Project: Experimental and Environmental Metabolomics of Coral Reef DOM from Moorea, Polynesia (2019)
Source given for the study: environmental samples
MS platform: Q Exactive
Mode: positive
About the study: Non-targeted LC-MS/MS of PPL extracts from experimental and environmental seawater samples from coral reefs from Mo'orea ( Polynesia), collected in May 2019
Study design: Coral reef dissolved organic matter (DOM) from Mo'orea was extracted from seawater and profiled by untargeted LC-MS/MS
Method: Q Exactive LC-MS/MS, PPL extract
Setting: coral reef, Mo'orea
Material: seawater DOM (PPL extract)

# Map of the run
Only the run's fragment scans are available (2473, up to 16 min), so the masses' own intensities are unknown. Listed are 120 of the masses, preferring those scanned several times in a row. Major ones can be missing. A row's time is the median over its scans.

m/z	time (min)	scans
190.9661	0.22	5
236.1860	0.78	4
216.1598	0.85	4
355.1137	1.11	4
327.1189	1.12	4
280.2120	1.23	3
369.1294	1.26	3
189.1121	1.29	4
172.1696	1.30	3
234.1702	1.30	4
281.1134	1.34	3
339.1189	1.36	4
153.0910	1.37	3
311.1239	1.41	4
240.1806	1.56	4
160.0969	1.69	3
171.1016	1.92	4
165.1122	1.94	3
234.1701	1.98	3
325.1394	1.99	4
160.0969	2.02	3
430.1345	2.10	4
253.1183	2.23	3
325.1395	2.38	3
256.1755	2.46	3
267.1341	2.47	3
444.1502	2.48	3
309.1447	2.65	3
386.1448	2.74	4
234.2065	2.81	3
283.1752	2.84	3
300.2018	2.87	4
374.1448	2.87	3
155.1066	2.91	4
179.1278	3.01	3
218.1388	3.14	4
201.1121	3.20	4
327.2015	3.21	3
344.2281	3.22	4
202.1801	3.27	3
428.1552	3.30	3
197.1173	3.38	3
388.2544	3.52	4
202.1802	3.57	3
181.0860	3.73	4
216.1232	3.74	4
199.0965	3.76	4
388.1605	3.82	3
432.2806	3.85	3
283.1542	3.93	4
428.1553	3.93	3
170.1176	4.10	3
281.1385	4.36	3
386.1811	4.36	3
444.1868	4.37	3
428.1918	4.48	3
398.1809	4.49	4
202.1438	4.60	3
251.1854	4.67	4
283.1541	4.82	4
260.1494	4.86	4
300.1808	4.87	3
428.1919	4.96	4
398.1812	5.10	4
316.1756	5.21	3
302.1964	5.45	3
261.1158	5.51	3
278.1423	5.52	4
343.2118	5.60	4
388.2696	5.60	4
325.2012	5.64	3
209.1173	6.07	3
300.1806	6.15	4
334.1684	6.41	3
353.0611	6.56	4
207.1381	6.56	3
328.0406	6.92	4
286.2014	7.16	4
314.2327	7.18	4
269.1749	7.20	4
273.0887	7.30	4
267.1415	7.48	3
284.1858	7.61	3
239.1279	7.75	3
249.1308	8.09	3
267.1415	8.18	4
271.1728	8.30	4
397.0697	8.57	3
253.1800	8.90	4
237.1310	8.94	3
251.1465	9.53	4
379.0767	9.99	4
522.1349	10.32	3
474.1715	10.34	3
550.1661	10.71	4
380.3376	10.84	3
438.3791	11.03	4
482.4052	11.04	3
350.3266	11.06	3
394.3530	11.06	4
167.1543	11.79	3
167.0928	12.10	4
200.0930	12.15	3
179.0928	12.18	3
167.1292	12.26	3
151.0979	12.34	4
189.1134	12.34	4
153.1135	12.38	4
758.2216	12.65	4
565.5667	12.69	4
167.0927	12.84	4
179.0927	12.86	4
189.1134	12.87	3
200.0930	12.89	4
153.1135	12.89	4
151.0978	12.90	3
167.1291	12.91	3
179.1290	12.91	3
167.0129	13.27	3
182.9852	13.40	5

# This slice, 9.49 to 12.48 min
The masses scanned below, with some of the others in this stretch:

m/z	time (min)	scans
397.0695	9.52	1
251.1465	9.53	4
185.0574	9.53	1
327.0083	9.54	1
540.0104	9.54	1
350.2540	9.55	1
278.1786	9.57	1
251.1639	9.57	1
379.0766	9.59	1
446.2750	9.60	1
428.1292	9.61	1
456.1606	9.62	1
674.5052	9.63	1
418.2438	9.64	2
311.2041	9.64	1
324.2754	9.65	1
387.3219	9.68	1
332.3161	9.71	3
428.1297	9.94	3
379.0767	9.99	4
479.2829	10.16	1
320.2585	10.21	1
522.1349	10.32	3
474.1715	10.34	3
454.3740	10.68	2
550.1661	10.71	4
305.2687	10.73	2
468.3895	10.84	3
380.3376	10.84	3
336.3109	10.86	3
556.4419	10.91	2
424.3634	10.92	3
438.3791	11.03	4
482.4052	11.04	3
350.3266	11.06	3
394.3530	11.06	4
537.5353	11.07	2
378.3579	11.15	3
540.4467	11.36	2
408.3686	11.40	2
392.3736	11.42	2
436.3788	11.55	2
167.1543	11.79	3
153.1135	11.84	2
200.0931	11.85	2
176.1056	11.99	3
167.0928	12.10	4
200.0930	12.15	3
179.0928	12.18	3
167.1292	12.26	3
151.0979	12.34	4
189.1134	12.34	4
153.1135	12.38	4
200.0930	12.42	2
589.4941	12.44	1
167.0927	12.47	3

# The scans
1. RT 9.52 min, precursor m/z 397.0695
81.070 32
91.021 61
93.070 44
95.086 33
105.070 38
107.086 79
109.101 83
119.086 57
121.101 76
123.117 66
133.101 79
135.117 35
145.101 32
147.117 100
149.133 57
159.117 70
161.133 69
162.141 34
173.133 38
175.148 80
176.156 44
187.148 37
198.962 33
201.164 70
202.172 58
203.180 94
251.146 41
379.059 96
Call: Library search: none. No confident formula. Neutral losses: H2O to 379.059. Small ions: 173.133 C13H17+, 161.133 C12H17+, 159.117 C12H15+, 149.133 C11H17+, 147.117 C11H15+, 145.101 C11H13+, 135.117 C10H15+, 133.101 C10H13+, 123.117 C9H15+, 121.101 C9H13+, 119.086 C9H11+, 109.101 C8H13+, 107.086 C8H11+, 105.070 C8H9+, 95.086 C7H11+, 93.070 C7H9+, 81.070 C6H9+.

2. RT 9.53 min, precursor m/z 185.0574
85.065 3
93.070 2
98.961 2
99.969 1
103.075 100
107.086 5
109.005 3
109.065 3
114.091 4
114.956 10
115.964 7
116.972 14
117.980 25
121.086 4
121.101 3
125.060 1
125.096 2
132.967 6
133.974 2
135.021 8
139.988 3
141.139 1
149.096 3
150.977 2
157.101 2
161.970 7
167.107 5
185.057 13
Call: Composition C10H10NaO2+; not identified further. Another ion of the same compound would help confirm this. Some main peaks are unassigned, so the spectrum may be mixed.

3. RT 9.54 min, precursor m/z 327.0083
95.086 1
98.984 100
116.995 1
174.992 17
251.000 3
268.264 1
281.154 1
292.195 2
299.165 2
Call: Best ion formula, uncertain: C9H19Cl3O4P+.

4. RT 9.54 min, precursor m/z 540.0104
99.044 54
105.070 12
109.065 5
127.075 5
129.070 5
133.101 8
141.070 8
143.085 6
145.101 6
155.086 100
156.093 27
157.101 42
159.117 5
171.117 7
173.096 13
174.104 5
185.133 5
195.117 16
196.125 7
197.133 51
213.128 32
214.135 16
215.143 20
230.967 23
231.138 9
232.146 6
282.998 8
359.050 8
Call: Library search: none. No confident formula. Small ions: 171.117 C13H15+, 157.101 C12H13+, 155.086 C12H11+, 145.101 C11H13+, 143.085 C11H11+, 141.070 C11H9+, 133.101 C10H13+, 105.070 C8H9+, 99.044 C5H7O2+.

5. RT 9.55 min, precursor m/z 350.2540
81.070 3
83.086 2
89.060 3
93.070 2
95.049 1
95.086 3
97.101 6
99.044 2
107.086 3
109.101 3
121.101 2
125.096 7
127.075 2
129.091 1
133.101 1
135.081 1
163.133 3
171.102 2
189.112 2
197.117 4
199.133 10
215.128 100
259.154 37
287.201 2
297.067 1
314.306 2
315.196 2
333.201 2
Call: Composition C17H36NO6+; not identified further. Some main peaks are unassigned, so the spectrum may be mixed.

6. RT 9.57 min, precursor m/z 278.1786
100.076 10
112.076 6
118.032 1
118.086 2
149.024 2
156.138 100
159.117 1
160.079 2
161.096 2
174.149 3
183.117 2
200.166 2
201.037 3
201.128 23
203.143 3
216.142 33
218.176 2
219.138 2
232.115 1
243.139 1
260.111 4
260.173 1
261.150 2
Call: C13H28NO3S+; most likely C13H27NO3S as [M+H]+. No structure assigned.
Peaks:
m/z 216.142 C11H22NOS+ (loss of C2H6O2)
m/z 156.138 C9H18NO+ (loss of C4H10O2S)
m/z 112.076 C6H10NO+
m/z 100.076 C5H10NO+ (loss of C8H18O2S)
Candidates for C13H27NO3S [M+H]+, with the chance of each:
CCCCN(CCCC)C(=O)SCCOCCO (in silico): 12%
none of these: 88%

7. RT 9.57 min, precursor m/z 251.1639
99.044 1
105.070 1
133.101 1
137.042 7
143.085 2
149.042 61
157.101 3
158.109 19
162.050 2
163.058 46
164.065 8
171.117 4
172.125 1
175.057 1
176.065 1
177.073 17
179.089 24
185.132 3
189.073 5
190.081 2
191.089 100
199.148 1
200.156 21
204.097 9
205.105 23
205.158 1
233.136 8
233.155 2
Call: Best ion formula, uncertain: C15H23O3+. This scan alone may not settle the call. Some main peaks are unassigned, so the spectrum may be mixed.

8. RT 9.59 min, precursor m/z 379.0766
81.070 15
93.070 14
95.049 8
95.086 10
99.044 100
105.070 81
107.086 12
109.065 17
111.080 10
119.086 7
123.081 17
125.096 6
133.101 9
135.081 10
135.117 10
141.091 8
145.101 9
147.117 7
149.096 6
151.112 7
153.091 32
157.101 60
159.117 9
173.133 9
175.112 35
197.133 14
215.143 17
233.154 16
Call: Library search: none. Formula candidates: C16H15N2O9+, score 0.09. Small ions: 173.133 C13H17+, 159.117 C12H15+, 157.101 C12H13+, 153.091 C9H13O2+, 151.112 C10H15O+, 149.096 C10H13O+, 147.117 C11H15+, 145.101 C11H13+, 141.091 C8H13O2+, 135.117 C10H15+, 135.081 C9H11O+, 133.101 C10H13+, 125.096 C8H13O+, 123.081 C8H11O+, 119.086 C9H11+, 111.080 C7H11O+, 109.065 C7H9O+, 107.086 C8H11+, 105.070 C8H9+, 99.044 C5H7O2+, 95.086 C7H11+, 95.049 C6H7O+, 93.070 C7H9+, 81.070 C6H9+.

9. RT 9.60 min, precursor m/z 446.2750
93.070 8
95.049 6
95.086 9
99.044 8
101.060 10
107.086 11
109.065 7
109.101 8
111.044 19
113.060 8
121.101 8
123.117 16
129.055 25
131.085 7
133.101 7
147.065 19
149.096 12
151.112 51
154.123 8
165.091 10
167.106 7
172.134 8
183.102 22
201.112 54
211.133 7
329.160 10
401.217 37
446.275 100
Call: C22H40NO8+; most likely C22H36O8 as [M+NH4]+. No structure assigned. This scan alone may not settle the call.
Peaks:
m/z 446.275 C22H40NO8+ precursor
m/z 401.217 C20H33O8+ (loss of C2H7N)
m/z 329.160 C16H25O7+ (loss of C6H15NO)
m/z 211.133 C12H19O3+
m/z 201.112 C10H17O4+
m/z 183.102 C10H15O3+
m/z 172.134 C9H18NO2+
m/z 167.106 C10H15O2+
m/z 165.091 C10H13O2+
m/z 154.123 C9H16NO+
m/z 151.112 C10H15O+
m/z 149.096 C10H13O+
m/z 147.065 C6H11O4+
m/z 133.101 C10H13+
m/z 131.085 C10H11+
m/z 129.055 C6H9O3+
m/z 123.117 C9H15+
m/z 121.101 C9H13+
m/z 113.060 C6H9O2+
m/z 111.044 C6H7O2+
m/z 109.101 C8H13+
m/z 109.065 C7H9O+
m/z 107.086 C8H11+
m/z 101.060 C5H9O2+
m/z 99.044 C5H7O2+
m/z 95.086 C7H11+
m/z 95.049 C6H7O+
m/z 93.070 C7H9+

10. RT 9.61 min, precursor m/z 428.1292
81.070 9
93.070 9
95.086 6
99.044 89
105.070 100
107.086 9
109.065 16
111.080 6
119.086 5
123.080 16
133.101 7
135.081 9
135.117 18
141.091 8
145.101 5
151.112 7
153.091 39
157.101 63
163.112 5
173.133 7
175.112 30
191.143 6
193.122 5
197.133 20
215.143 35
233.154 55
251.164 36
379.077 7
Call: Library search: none. Formula candidates: C17H22N3O10+, score 0.13. Small ions: 173.133 C13H17+, 157.101 C12H13+, 151.112 C10H15O+, 145.101 C11H13+, 141.091 C8H13O2+, 135.117 C10H15+, 135.081 C9H11O+, 133.101 C10H13+, 123.080 C8H11O+, 111.080 C7H11O+, 109.065 C7H9O+, 107.086 C8H11+, 105.070 C8H9+, 99.044 C5H7O2+, 95.086 C7H11+, 93.070 C7H9+, 81.070 C6H9+.

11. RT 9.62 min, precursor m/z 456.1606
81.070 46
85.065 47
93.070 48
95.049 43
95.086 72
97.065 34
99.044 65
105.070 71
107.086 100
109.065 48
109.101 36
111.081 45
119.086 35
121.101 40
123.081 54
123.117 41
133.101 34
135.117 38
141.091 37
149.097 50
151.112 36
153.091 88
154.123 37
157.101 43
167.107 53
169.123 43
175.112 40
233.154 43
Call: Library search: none. Formula candidates: C31H22NO3+, score 0.23; C28H23FNO4+, score 0.15. Small ions: 169.123 C10H17O2+, 157.101 C12H13+, 154.123 C9H16NO+, 153.091 C9H13O2+, 151.112 C10H15O+, 149.097 C10H13O+, 141.091 C8H13O2+, 135.117 C10H15+, 133.101 C10H13+, 123.117 C9H15+, 123.081 C8H11O+, 121.101 C9H13+, 119.086 C9H11+, 111.081 C7H11O+, 109.101 C8H13+, 109.065 C7H9O+, 107.086 C8H11+, 105.070 C8H9+, 99.044 C5H7O2+, 97.065 C6H9O+, 95.086 C7H11+, 95.049 C6H7O+, 93.070 C7H9+, 85.065 C5H9O+, 81.070 C6H9+.

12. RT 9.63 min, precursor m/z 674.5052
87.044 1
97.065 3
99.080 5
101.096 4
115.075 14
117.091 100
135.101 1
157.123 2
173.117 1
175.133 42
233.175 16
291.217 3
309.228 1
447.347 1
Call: Likely PPG (11), CC(O)COC(C)COC(C)COC(C)COC(C)COC(C)COC(C)COC(C)COC(C)COC(C)COC(C)CO (C33H68O12, [M+NH4]+).
Peaks:
m/z 233.175 C12H25O4+
m/z 175.133 C9H19O3+
m/z 117.091 C6H13O2+
m/z 115.075 C6H11O2+
m/z 99.080 C6H11O+
Candidates for C33H68O12 [M+NH4]+, with the chance of each:
PPG (11), CC(O)COC(C)COC(C)COC(C)COC(C)COC(C)COC(C)COC(C)COC(C)COC(C)COC(C)CO: 71%
none of these: 29%

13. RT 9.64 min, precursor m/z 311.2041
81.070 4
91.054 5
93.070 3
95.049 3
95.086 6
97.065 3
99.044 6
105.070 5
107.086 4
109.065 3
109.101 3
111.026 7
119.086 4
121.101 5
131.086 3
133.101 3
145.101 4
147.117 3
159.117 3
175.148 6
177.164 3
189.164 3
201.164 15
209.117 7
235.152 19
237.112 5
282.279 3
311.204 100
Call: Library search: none. Formula candidates: C18H31O2S+, score 0.56. If C18H31O2S+: fragment formulas: 235.152 C15H23S+, 201.164 C15H21+, 189.164 C14H21+, 177.164 C13H21+, 175.148 C13H19+, 159.117 C12H15+, 147.117 C11H15+, 145.101 C11H13+, 133.101 C10H13+, 131.086 C10H11+, 121.101 C9H13+, 119.086 C9H11+, 111.026 C6H7S+, 109.101 C8H13+, 109.065 C7H9O+, 107.086 C8H11+, 105.070 C8H9+, 99.044 C5H7O2+, 97.065 C6H9O+, 95.086 C7H11+, 95.049 C6H7O+, 93.070 C7H9+, 91.054 C7H7+, 81.070 C6H9+.

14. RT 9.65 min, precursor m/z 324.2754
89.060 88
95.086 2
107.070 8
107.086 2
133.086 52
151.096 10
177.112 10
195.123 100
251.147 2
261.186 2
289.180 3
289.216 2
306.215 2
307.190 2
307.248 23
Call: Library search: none. No confident formula. Neutral losses: NH3 to 307.248. Small ions: 151.096 C6H15O4+, 107.070 C4H11O3+, 89.060 C4H9O2+.

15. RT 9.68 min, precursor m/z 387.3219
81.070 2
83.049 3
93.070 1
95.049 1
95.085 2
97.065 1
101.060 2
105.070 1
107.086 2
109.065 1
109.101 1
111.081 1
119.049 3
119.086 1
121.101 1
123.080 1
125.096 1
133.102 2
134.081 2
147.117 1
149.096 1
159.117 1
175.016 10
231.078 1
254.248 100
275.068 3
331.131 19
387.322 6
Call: Best ion formula, uncertain: C21H43N2O4+.
Peaks:
m/z 387.322 C21H43N2O4+ precursor
m/z 254.248 C16H32NO+ (loss of C5H11NO3)

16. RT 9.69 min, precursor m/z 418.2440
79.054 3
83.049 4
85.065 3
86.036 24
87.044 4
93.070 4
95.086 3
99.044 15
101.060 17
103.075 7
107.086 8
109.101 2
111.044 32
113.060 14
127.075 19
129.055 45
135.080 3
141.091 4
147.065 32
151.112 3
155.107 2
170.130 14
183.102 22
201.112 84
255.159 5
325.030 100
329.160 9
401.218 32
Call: Composition C20H36NO8+; not identified further.
Peaks:
m/z 401.218 C20H33O8+ (loss of NH3)
m/z 329.160 C16H25O7+ (loss of C4H11NO)
m/z 255.159 C14H23O4+ (loss of C6H13NO4)
m/z 201.112 C10H17O4+
m/z 183.102 C10H15O3+
m/z 147.065 C6H11O4+
m/z 141.091 C8H13O2+
m/z 129.055 C6H9O3+
m/z 127.075 C7H11O2+
m/z 113.060 C6H9O2+
m/z 111.044 C6H7O2+
m/z 107.086 C8H11+
m/z 103.075 C5H11O2+
m/z 101.060 C5H9O2+
m/z 99.044 C5H7O2+
m/z 87.044 C4H7O2+
m/z 83.049 C5H7O+

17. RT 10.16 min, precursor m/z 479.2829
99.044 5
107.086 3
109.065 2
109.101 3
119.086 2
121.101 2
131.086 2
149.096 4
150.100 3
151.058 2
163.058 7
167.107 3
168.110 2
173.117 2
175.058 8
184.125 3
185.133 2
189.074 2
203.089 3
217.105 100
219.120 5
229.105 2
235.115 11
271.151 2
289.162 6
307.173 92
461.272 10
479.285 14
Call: Best ion formula, uncertain: C27H43O5S+.
Peaks:
m/z 479.285 C27H43O5S+ precursor
m/z 461.272 C27H41O4S+ (loss of H2O)
m/z 307.173 C18H27O2S+ (loss of C9H16O3)
m/z 289.162 C18H25OS+ (loss of C9H18O4)
m/z 235.115 C14H19OS+
m/z 219.120 C14H19S+
m/z 217.105 C14H17S+
m/z 175.058 C11H11S+
m/z 163.058 C10H11S+
m/z 99.044 C5H7O2+

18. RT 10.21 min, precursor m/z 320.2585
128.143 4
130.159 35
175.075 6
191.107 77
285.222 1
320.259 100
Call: Best formula C20H33NO2 as [M+H]+; not identified further.
Peaks:
m/z 320.259 C20H34NO2+ precursor
m/z 191.107 C12H15O2+ (loss of C8H19N)
m/z 175.075 C11H11O2+
m/z 130.159 C8H20N+ (loss of C12H14O2)
m/z 128.143 C8H18N+ (loss of C12H16O2)

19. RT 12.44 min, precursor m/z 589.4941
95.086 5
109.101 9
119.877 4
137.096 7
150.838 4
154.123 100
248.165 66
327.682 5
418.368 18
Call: Best ion formula, uncertain: C36H65N2O4+. Another ion of the same compound would help confirm this.
Peaks:
m/z 418.368 C27H48NO2+ (loss of C9H17NO2)
m/z 248.165 C15H22NO2+
m/z 154.123 C9H16NO+
m/z 137.096 C9H13O+
m/z 109.101 C8H13+
m/z 95.086 C7H11+

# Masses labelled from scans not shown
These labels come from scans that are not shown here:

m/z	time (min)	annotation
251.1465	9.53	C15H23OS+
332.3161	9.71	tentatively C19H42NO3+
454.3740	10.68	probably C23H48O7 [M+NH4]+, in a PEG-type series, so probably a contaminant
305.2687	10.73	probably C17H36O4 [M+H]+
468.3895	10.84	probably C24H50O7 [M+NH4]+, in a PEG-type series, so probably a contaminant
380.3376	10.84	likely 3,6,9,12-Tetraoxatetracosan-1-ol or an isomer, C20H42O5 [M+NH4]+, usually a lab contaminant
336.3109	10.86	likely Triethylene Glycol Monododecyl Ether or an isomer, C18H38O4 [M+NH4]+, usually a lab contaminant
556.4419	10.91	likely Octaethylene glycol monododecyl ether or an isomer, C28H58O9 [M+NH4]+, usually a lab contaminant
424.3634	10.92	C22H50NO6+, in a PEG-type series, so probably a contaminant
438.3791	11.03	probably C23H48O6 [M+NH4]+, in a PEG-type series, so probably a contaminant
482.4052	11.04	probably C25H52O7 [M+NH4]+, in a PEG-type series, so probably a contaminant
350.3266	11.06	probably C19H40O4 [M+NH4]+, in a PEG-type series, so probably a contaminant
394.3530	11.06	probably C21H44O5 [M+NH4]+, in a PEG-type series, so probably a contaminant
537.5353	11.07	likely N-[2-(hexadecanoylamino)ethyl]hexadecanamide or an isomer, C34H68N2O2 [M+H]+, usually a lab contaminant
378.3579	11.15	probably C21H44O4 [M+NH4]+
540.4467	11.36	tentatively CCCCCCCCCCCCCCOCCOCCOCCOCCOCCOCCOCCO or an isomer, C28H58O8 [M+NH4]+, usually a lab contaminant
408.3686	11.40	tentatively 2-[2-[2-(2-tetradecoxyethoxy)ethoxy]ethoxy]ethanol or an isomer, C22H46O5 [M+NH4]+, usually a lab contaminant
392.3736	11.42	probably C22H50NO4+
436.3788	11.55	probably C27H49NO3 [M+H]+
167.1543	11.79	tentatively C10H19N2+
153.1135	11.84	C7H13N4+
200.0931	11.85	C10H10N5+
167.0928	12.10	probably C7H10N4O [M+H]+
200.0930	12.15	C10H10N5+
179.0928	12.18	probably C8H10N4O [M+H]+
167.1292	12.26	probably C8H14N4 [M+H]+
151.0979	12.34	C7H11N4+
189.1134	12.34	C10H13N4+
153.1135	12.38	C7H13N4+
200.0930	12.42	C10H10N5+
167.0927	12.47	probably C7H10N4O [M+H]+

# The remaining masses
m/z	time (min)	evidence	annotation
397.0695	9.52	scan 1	unknown
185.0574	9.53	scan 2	probably C10H10NaO2+ (the spectrum may be mixed)
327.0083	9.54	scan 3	tentatively C9H19Cl3O4P+
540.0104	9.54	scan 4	unknown
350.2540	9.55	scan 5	probably C17H36NO6+ (the spectrum may be mixed)
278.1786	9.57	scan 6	probably C13H27NO3S [M+H]+
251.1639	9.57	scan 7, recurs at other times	tentatively C15H23O3+ (the spectrum may be mixed) (perhaps background, or a peak's tail)
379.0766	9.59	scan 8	unknown
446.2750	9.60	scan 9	probably C22H36O8 [M+NH4]+
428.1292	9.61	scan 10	unknown
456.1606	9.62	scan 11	unknown
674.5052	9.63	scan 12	likely PPG (11), C33H68O12 [M+NH4]+, usually a lab contaminant
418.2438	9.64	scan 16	C20H36NO8+
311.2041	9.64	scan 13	unknown
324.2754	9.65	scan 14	unknown
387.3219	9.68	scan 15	tentatively C21H43N2O4+
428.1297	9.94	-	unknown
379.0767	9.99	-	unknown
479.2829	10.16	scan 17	tentatively C27H43O5S+
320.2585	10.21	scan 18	probably C20H33NO2 [M+H]+
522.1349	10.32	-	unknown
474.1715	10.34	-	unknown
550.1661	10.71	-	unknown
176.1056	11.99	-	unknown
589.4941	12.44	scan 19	tentatively C36H65N2O4+